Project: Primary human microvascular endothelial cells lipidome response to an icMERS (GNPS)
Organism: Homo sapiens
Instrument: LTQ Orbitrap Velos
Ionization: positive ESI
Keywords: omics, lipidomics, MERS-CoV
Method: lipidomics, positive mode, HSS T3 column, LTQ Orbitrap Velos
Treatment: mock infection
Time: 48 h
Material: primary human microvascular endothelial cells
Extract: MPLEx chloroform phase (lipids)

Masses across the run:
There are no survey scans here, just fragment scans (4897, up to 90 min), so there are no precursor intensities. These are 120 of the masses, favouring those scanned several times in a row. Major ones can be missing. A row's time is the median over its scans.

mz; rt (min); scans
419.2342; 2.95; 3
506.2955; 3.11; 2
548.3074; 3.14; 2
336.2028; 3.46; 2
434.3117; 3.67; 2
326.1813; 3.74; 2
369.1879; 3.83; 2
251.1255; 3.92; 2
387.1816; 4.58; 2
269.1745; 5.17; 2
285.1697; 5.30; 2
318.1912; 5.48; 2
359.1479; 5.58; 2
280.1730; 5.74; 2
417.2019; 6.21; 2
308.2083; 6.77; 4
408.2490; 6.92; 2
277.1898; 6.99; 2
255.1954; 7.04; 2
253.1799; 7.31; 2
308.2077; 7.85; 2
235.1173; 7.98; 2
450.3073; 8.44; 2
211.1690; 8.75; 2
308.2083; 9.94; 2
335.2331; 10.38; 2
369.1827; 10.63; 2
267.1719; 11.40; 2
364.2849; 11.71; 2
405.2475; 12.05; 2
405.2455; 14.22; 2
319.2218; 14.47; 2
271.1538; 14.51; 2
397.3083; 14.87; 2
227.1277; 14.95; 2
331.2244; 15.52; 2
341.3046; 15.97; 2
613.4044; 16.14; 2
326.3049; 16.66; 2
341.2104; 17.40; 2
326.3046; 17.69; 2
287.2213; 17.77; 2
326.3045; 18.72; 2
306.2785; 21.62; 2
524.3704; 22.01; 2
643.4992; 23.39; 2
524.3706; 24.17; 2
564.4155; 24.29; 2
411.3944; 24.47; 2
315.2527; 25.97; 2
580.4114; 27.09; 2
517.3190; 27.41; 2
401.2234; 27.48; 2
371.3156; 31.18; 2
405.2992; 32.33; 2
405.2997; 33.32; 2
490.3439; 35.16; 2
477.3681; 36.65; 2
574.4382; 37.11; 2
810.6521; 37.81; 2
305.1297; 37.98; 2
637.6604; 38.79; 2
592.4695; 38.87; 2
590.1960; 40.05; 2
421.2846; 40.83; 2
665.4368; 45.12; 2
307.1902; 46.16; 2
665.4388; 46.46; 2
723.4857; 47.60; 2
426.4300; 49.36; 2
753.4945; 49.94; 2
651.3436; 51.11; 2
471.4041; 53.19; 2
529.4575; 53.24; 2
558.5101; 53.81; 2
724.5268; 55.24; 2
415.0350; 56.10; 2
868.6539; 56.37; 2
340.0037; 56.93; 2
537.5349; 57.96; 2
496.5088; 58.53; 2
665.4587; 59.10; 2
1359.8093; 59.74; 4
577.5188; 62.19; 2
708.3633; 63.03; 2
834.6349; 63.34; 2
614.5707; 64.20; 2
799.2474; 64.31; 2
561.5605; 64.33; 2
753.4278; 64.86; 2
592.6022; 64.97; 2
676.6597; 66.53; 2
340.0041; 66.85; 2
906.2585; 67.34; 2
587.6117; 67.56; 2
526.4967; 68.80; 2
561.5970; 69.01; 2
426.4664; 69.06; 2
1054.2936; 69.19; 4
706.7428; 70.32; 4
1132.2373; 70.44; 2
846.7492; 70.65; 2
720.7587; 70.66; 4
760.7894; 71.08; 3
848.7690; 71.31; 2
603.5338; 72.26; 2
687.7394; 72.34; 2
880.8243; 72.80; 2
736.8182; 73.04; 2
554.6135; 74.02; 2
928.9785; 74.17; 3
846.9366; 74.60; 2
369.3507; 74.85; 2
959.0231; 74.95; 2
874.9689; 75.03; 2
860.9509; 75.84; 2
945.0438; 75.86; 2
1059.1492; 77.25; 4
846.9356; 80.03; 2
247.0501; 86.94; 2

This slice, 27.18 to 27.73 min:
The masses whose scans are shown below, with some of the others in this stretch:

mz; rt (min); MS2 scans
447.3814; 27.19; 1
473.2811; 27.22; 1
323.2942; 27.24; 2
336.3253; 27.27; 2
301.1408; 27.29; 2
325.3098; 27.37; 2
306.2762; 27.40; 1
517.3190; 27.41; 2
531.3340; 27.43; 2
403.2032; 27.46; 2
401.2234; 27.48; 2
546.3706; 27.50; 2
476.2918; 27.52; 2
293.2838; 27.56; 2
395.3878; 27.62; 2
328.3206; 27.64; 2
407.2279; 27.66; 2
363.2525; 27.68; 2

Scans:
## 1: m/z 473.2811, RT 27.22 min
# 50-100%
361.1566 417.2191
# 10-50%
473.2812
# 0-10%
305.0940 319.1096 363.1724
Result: Ion C28H42O4P+, likely [M+H]+ of C28H41O4P; structure open.
Peak formulas, by exact mass:
- m/z 473.2812 precursor
- m/z 417.2191 C24H34O4P+
- m/z 361.1566 C20H26O4P+
- m/z 305.0940 C16H18O4P+
Chance of each structure for C28H41O4P [M+H]+:
- CC(C)(C)c1cc2c(c(C(C)(C)C)c1)OP(=O)(O)Oc1c-2cc(C(C)(C)C)cc1C(C)(C)C 0.49
- CCCc1cc2c(c(C(C)(C)C)c1)OP(=O)(O)Oc1c(cc(CCC)cc1C(C)(C)C)CC2 0.03
- none of these 0.48

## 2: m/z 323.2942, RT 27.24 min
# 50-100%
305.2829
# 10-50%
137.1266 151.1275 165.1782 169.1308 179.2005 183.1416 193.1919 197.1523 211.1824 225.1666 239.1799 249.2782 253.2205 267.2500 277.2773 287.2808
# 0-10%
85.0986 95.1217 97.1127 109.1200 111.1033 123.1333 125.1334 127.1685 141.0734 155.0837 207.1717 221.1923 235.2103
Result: The ion is C21H39O2+. This scan alone may not settle the call. Some main peaks are unassigned, so the spectrum may be mixed.

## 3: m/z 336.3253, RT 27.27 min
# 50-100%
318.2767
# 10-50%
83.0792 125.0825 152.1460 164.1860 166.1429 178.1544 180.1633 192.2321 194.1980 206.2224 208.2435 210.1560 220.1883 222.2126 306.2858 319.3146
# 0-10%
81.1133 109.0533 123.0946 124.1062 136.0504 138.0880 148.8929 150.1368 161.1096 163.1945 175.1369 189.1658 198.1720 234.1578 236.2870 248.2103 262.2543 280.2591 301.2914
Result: The ion is C22H42NO+. This scan alone may not settle the call. Some main peaks are unassigned, so the spectrum may be mixed.

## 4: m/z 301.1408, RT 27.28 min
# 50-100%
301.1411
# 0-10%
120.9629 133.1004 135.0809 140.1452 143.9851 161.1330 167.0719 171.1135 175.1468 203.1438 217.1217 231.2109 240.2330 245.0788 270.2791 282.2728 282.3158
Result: Ion C16H22NaO4+, likely [M+Na]+ of C16H22O4; structure open.

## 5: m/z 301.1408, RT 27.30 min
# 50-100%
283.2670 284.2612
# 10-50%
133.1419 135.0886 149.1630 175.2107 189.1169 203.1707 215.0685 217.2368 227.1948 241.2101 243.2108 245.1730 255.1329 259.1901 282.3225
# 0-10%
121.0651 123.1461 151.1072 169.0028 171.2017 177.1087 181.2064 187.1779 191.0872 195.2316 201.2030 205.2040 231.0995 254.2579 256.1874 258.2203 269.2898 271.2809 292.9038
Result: Tentative composition C16H22NaO4+. This scan alone may not settle the call. Some main peaks are unassigned, so the spectrum may be mixed.

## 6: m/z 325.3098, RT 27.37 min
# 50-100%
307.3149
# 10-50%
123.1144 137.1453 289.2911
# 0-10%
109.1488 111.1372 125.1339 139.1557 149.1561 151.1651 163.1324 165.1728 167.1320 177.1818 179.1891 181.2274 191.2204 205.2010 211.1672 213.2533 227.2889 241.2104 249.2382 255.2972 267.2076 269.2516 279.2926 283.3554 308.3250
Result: The ion is C21H41O2+. This scan alone may not settle the call. Some main peaks are unassigned, so the spectrum may be mixed.

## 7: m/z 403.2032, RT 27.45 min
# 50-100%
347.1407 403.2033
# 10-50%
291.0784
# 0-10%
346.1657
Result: Tentative composition C23H32O4P+.
Peak formulas, by exact mass:
- m/z 403.2033 precursor
- m/z 347.1407 C19H24O4P+
- m/z 291.0784 C15H16O4P+
Chance of each structure for C23H31O4P [M+H]+:
- Cc1cc2c(c(C(C)(C)C)c1)OP(=O)(O)Oc1c(cc(C)cc1C(C)(C)C)C2 0.46
- none of these 0.54

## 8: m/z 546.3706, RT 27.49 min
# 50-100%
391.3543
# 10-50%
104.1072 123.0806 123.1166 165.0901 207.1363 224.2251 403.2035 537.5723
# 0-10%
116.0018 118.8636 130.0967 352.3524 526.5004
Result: Low-mass fragments fit 130.0967 C5H12N3O+, 123.1166 C9H15+, 123.0806 C8H11O+, 104.1072 C5H14NO+.

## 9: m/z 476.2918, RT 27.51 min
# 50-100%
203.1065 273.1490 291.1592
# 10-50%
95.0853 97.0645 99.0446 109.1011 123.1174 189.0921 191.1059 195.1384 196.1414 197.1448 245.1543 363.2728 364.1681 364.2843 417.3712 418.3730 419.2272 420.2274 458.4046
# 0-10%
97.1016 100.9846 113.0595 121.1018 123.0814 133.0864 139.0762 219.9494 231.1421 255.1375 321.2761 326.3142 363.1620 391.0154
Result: Candidate ion formulas, none certain: C27H43NO4P+ 0.09. Low-mass fragments fit 139.0762 C8H11O2+, 133.0864 C6H13O3+, 123.1174 C9H15+, 123.0814 C8H11O+, 121.1018 C9H13+, 109.1011 C8H13+, 99.0446 C5H7O2+, 97.1016 C7H13+, 95.0853 C7H11+.

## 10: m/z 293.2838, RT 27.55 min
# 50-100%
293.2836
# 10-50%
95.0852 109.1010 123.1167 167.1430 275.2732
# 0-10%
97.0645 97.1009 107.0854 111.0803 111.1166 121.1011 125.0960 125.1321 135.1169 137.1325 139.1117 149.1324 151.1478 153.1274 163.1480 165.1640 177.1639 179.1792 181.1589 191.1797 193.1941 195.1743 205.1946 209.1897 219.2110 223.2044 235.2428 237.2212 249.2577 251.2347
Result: The ion is C20H37O+.
Peak formulas, by exact mass:
- m/z 293.2836 precursor
- m/z 275.2732 C20H35+
- m/z 249.2577 C18H33+
- m/z 237.2212 C16H29O+
- m/z 235.2428 C17H31+
- m/z 223.2044 C15H27O+
- m/z 219.2110 C16H27+
- m/z 209.1897 C14H25O+
- m/z 205.1946 C15H25+
- m/z 195.1743 C13H23O+
- m/z 193.1941 C14H25+
- m/z 191.1797 C14H23+
- m/z 181.1589 C12H21O+
- m/z 179.1792 C13H23+
- m/z 177.1639 C13H21+
- m/z 167.1430 C11H19O+
- m/z 165.1640 C12H21+
- m/z 163.1480 C12H19+
- m/z 153.1274 C10H17O+
- m/z 151.1478 C11H19+
- m/z 149.1324 C11H17+
- m/z 139.1117 C9H15O+
- m/z 137.1325 C10H17+
- m/z 135.1169 C10H15+
- m/z 125.1321 C9H17+
- m/z 125.0960 C8H13O+
- m/z 123.1167 C9H15+
- m/z 121.1011 C9H13+
- m/z 111.1166 C8H15+
- m/z 111.0803 C7H11O+
- m/z 109.1010 C8H13+
- m/z 107.0854 C8H11+
- m/z 97.1009 C7H13+
- m/z 97.0645 C6H9O+
- m/z 95.0852 C7H11+

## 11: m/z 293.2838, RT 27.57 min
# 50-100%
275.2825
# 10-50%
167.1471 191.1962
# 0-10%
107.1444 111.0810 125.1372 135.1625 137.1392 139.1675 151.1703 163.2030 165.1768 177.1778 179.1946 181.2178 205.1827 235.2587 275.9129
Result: The ion is C20H37O+. This scan alone may not settle the call. Some main peaks are unassigned, so the spectrum may be mixed.

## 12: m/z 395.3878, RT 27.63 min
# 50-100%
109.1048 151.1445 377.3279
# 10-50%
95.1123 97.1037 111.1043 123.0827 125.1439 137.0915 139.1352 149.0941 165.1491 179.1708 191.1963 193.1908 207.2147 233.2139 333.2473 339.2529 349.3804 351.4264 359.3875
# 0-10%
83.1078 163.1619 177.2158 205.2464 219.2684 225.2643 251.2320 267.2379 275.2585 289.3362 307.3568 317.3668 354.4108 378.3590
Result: The ion is C26H51O2+. This scan alone may not settle the call. Some main peaks are unassigned, so the spectrum may be mixed.

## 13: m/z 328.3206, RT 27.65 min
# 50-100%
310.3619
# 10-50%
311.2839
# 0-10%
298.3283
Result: The ion is C20H42NO2+. Some main peaks are unassigned, so the spectrum may be mixed.

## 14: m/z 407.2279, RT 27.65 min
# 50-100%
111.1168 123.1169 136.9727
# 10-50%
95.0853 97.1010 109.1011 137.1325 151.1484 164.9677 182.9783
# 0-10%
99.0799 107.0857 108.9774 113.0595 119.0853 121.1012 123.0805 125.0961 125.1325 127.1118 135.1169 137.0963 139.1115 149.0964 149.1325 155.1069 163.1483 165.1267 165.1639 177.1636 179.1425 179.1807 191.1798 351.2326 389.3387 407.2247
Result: Ion C20H39O4S2+, likely [M+H]+ of C20H38O4S2; structure open.
Peak formulas, by exact mass:
- m/z 407.2247 precursor
- m/z 191.1798 C14H23+
- m/z 182.9783 C4H7O4S2+
- m/z 177.1636 C13H21+
- m/z 165.1639 C12H21+
- m/z 164.9677 C4H5O3S2+
- m/z 163.1483 C12H19+
- m/z 151.1484 C11H19+
- m/z 149.1325 C11H17+
- m/z 139.1115 C9H15O+
- m/z 137.1325 C10H17+
- m/z 137.0963 C9H13O+
- m/z 136.9727 C3H5O2S2+
- m/z 135.1169 C10H15+
- m/z 125.1325 C9H17+
- m/z 125.0961 C8H13O+
- m/z 123.1169 C9H15+
- m/z 123.0805 C8H11O+
- m/z 121.1012 C9H13+
- m/z 113.0595 C6H9O2+
- m/z 111.1168 C8H15+
- m/z 109.1011 C8H13+
- m/z 108.9774 C2H5OS2+
- m/z 107.0857 C8H11+
- m/z 97.1010 C7H13+
- m/z 95.0853 C7H11+

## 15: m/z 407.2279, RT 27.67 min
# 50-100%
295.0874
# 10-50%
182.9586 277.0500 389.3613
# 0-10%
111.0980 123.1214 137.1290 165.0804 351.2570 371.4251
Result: Tentative composition C20H39O4S2+. This scan alone may not settle the call. Some main peaks are unassigned, so the spectrum may be mixed.

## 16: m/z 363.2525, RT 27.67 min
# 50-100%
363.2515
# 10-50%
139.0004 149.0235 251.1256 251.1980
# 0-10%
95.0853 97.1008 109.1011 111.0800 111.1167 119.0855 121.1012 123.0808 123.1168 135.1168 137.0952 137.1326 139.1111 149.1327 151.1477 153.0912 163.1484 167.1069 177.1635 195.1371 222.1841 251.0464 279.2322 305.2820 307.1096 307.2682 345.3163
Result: Likely Bis(2-ethylhexyl), CCCCC(CC)COC(=O)C=CC(=O)OCC(CC)CCCC or a close isomer (C20H36O4, [M+Na]+). Class: Fatty Acyls.
Peak formulas, by exact mass:
- m/z 363.2515 precursor
- m/z 251.1980 C14H28NaO2+
- m/z 251.1256 C12H20NaO4+
- m/z 177.1635 C13H21+
- m/z 163.1484 C12H19+
- m/z 153.0912 C9H13O2+
- m/z 151.1477 C11H19+
- m/z 149.1327 C11H17+
- m/z 139.1111 C9H15O+
- m/z 139.0004 C4H4NaO4+
- m/z 137.1326 C10H17+
- m/z 135.1168 C10H15+
- m/z 123.1168 C9H15+
- m/z 123.0808 C8H11O+
- m/z 121.1012 C9H13+
- m/z 111.1167 C8H15+
- m/z 111.0800 C7H11O+
- m/z 109.1011 C8H13+
- m/z 97.1008 C7H13+
- m/z 95.0853 C7H11+
Chance of each structure for C20H36O4 [M+Na]+:
- Bis(2-ethylhexyl), CCCCC(CC)COC(=O)C=CC(=O)OCC(CC)CCCC 0.36
- 2-Butenedioic acid (2Z)-, dioctyl ester, CCCCCCCCOC(=O)C=CC(=O)OCCCCCCCC 0.07
- bis(6-methylheptyl) (Z)-but-2-enedioate, CC(C)CCCCCOC(=O)C=CC(=O)OCCCCCC(C)C 0.03
- none of these 0.54

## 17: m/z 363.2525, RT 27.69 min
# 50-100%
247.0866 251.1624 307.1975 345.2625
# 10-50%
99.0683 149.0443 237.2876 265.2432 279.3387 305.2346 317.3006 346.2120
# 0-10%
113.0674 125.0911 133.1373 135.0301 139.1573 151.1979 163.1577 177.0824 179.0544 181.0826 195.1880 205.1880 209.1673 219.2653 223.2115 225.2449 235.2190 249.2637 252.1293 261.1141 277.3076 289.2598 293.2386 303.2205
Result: The ion is C20H36NaO4+. This scan alone may not settle the call. Some main peaks are unassigned, so the spectrum may be mixed.

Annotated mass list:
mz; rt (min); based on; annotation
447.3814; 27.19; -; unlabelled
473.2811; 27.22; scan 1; probably C28H41O4P [M+H]+
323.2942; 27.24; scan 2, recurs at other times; probably C21H39O2+ (the spectrum may be mixed) (perhaps background, or a peak's tail)
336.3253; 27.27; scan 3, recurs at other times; probably C22H42NO+ (the spectrum may be mixed) (perhaps background, or a peak's tail)
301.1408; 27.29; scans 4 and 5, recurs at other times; probably C16H22O4 [M+Na]+ (perhaps background, or a peak's tail)
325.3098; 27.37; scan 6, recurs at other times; probably C21H41O2+ (the spectrum may be mixed) (perhaps background, or a peak's tail)
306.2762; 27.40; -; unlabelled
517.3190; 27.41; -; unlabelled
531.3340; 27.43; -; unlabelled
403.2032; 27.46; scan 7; tentatively C23H32O4P+
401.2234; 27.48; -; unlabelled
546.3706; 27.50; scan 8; unlabelled
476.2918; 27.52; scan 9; unlabelled
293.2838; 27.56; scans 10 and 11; C20H37O+
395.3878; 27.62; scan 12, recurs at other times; probably C26H51O2+ (the spectrum may be mixed) (perhaps background, or a peak's tail)
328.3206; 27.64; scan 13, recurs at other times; probably C20H42NO2+ (the spectrum may be mixed) (perhaps background, or a peak's tail)
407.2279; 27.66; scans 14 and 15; probably C20H38O4S2 [M+H]+
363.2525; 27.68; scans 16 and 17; likely Bis(2-ethylhexyl) or an isomer, C20H36O4 [M+Na]+, usually a lab contaminant